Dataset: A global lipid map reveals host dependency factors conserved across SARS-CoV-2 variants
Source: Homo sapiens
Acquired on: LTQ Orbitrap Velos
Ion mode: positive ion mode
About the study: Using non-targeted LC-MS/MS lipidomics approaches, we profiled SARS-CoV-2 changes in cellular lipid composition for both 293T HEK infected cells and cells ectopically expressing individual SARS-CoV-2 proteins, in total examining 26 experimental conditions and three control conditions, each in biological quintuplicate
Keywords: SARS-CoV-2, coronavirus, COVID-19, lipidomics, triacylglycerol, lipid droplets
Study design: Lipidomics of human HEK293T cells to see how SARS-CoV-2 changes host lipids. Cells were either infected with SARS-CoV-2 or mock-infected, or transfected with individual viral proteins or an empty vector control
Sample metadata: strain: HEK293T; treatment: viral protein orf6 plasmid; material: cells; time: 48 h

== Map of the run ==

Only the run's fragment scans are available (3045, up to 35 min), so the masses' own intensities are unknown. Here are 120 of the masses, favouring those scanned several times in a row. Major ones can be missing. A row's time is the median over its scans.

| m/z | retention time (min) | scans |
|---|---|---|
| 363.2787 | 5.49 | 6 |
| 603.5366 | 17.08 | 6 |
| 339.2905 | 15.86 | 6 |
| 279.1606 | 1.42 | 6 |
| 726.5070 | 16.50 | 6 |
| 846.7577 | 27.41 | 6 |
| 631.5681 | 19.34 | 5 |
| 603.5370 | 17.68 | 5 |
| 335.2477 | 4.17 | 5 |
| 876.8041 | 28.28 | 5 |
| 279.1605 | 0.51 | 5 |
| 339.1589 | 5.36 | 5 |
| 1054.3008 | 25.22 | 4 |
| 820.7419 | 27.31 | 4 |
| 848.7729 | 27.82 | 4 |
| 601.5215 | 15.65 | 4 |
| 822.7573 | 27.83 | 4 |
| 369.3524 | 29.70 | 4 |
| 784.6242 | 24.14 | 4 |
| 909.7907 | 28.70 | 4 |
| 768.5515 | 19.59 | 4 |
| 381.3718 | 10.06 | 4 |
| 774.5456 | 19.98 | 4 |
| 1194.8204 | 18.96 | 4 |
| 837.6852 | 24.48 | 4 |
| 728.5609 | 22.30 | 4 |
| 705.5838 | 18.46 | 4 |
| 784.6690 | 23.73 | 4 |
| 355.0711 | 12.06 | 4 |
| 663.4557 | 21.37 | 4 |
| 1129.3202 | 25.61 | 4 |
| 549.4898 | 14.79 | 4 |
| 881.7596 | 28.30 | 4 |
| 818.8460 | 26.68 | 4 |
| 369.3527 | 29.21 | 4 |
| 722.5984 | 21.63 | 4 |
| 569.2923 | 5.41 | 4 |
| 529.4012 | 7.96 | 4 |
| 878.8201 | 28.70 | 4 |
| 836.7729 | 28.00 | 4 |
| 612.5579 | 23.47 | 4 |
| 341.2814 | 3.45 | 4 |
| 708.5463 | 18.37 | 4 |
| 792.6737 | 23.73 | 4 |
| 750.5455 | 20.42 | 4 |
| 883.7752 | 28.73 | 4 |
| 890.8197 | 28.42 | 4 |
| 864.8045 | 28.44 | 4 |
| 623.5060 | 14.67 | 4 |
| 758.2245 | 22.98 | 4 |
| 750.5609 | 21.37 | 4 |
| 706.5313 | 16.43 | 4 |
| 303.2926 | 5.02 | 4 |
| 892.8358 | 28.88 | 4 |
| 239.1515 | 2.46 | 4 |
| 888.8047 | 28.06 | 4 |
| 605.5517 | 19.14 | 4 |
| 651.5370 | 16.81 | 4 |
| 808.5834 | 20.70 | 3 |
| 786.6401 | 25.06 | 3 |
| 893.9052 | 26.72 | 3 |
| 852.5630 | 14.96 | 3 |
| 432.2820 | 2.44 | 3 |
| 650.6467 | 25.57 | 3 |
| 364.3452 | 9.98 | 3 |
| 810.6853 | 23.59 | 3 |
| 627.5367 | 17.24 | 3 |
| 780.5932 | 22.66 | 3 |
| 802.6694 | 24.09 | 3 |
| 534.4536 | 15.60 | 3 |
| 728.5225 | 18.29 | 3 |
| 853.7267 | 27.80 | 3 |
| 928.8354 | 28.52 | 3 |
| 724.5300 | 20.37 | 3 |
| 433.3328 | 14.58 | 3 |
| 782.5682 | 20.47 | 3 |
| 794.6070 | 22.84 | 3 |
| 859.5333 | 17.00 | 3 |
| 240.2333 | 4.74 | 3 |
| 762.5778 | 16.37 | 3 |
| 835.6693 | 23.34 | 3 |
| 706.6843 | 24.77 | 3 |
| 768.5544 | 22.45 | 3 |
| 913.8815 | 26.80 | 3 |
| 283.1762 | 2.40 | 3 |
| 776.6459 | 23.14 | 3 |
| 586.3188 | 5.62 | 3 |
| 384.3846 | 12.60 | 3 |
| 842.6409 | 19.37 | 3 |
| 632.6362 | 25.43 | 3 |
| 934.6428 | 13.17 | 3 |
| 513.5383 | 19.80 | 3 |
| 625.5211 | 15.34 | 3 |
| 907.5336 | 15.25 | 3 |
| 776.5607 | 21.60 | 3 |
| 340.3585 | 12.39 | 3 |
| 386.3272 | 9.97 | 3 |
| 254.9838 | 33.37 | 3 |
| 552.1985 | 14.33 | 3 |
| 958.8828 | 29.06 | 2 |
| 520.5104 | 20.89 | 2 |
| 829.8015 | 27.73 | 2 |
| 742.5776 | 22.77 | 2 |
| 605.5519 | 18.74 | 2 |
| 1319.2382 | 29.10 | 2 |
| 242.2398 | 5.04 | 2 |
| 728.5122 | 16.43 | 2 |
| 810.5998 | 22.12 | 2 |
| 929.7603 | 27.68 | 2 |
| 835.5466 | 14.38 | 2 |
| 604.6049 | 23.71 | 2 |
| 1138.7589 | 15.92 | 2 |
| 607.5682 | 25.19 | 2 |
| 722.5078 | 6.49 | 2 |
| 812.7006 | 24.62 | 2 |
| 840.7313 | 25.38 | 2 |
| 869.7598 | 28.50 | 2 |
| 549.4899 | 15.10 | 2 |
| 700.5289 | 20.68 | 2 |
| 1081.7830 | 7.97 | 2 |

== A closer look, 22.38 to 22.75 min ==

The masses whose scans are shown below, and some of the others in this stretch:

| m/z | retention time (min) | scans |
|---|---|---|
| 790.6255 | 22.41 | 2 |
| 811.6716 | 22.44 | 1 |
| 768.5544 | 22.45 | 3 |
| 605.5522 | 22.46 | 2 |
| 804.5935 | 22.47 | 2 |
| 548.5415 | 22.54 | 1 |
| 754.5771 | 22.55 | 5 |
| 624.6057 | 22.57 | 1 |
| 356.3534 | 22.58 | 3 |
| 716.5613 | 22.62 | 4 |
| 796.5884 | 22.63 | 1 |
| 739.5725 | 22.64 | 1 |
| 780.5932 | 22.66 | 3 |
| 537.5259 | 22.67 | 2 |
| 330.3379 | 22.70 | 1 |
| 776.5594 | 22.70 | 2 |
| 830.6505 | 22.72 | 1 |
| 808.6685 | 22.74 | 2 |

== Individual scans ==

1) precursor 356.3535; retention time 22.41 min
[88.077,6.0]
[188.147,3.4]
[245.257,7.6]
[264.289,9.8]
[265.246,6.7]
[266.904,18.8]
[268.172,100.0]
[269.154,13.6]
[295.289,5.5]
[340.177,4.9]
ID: The ion is C22H46NO2+. Much of the strong signal is not assigned to this ion.

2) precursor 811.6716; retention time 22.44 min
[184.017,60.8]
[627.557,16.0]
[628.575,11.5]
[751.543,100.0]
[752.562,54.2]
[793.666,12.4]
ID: Tentative composition C47H92N2O6P+. This scan alone may not settle the call. Much of the strong signal is not assigned to this ion.

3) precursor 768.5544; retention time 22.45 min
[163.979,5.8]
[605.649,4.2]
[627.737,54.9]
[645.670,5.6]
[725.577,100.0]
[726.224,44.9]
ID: The ion is C41H80NNaO8P+. This scan alone may not settle the call.

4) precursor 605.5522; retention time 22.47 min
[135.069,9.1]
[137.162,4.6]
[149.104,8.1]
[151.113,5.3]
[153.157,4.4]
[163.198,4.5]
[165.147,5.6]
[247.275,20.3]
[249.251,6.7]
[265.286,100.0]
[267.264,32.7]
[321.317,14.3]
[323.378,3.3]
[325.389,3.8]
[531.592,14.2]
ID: Tentative composition C39H73O4+. Much of the strong signal is not assigned to this ion.

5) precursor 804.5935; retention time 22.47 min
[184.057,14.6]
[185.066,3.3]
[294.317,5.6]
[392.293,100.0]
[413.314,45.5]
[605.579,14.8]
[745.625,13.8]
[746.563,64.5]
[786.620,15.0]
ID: Tentative composition C47H83NO7P+. Class: Glycerophospholipids.
Annotated peaks:
  294.317 C20H40N+
  392.293 C20H43NO4P+
  746.563 C45H79O6P+•

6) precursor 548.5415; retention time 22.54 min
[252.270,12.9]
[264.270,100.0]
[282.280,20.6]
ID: Fragments are those of a ceramide. Mass fits Cer 18:1;O2/18:0, C36H71NO3, as [M+H-H2O]+.
Annotated peaks:
  252.270 C17H34N+
  264.270 C18H34N+
  282.280 C18H36NO+

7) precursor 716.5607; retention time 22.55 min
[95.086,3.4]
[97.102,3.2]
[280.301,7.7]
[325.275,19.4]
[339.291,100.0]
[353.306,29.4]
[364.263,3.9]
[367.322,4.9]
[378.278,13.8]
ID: Ion C40H79NO7P+, likely [M+H]+ of C40H78NO7P; structure open. Class: Glycerophospholipids.
Annotated peaks:
  280.301 C19H38N+
  325.275 C20H37O3+
  339.291 C21H39O3+
  353.306 C22H41O3+
  367.322 C23H43O3+
  378.278 C19H41NO4P+

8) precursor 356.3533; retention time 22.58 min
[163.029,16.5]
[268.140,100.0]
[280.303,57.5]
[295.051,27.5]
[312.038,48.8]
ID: The ion is C22H46NO2+. Much of the strong signal is not assigned to this ion.

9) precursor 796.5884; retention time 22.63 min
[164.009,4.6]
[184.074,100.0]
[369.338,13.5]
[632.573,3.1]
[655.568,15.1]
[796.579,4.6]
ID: The ion is C45H83NO8P+.
Annotated peaks:
  184.074 C5H15NO4P+
  369.338 C23H45O3+
  655.568 C43H75O4+ (loss of C2H8NO4P)
  796.579 C45H83NO8P+ (precursor)

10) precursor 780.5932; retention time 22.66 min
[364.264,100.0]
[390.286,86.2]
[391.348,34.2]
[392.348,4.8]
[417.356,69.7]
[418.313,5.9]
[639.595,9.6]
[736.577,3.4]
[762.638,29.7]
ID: Tentative composition C45H83NO7P+.

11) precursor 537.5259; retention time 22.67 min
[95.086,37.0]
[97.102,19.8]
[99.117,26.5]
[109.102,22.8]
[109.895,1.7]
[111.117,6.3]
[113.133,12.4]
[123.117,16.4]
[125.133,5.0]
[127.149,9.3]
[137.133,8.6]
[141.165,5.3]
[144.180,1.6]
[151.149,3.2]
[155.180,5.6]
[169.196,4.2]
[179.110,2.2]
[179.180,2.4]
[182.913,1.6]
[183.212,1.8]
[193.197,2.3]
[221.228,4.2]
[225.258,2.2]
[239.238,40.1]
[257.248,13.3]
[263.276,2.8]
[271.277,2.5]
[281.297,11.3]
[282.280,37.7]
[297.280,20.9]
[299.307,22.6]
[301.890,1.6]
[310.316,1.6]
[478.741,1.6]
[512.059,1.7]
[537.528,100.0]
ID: Fragments with one fitting formula: 169.196 C12H25+, 155.180 C11H23+, 137.133 C10H17+, 127.149 C9H19+, 125.133 C9H17+, 123.117 C9H15+, 113.133 C8H17+, 111.117 C8H15+, 109.102 C8H13+, 99.117 C7H15+, 97.102 C7H13+, 95.086 C7H11+.

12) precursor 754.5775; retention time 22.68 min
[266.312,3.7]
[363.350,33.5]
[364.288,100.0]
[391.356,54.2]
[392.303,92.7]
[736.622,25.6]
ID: Tentative composition C43H81NO7P+. This scan alone may not settle the call.

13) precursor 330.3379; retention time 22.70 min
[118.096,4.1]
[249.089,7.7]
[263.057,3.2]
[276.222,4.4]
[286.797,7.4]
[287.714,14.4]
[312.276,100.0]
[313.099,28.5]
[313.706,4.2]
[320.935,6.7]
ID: Tentative composition C20H44NO2+. Much of the strong signal is not assigned to this ion.

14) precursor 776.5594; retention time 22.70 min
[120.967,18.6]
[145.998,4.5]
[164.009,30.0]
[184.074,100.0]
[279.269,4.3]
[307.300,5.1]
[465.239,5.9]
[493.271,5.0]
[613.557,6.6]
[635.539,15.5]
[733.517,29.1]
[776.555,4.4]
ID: Tentative composition C43H80NNaO7P+.
Annotated peaks:
  145.998 C2H6NNaO3P+
  164.009 C2H8NNaO4P+
  279.269 C19H35O+
  307.300 C21H39O+
  465.239 C23H39NaO6P+
  493.271 C25H43NaO6P+
  613.557 C41H73O3+ (loss of C2H7NNaO4P)
  635.539 C41H72NaO3+ (loss of C2H8NO4P)
  733.517 C41H75NaO7P+ (loss of C2H5N)
  776.555 C43H80NNaO7P+ (precursor)

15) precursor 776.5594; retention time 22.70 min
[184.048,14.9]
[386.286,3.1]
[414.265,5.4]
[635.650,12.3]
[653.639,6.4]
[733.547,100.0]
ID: Tentative composition C43H80NNaO7P+. Another ion of the same compound would help confirm this.

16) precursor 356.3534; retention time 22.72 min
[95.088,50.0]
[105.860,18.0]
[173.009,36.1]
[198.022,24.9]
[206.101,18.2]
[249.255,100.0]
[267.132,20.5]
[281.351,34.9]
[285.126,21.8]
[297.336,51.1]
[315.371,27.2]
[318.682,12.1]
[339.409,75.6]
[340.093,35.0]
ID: The ion is C22H46NO2+. Much of the strong signal is not assigned to this ion.

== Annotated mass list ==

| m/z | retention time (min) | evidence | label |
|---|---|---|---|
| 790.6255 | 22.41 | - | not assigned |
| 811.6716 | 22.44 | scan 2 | tentatively C47H92N2O6P+ (the spectrum may be mixed) |
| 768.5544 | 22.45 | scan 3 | probably C41H80NNaO8P+ |
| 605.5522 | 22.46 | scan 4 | tentatively C39H73O4+ (the spectrum may be mixed) |
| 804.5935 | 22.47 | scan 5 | tentatively C47H83NO7P+ |
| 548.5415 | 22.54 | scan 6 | Cer 18:1;O2/18:0, C36H71NO3 [M+H-H2O]+ |
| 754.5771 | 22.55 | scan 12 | tentatively C43H81NO7P+ |
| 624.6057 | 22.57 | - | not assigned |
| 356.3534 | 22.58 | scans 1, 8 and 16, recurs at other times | probably C22H46NO2+ (the spectrum may be mixed) (perhaps background, or a peak's tail) |
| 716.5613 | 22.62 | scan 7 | probably C40H78NO7P [M+H]+ |
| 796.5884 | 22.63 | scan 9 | C45H83NO8P+ |
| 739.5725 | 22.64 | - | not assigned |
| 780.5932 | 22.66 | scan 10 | tentatively C45H83NO7P+ |
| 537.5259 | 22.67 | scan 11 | not assigned |
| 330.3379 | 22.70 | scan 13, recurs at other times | tentatively C20H44NO2+ (the spectrum may be mixed) (perhaps background, or a peak's tail) |
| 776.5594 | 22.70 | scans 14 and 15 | tentatively C43H80NNaO7P+ |
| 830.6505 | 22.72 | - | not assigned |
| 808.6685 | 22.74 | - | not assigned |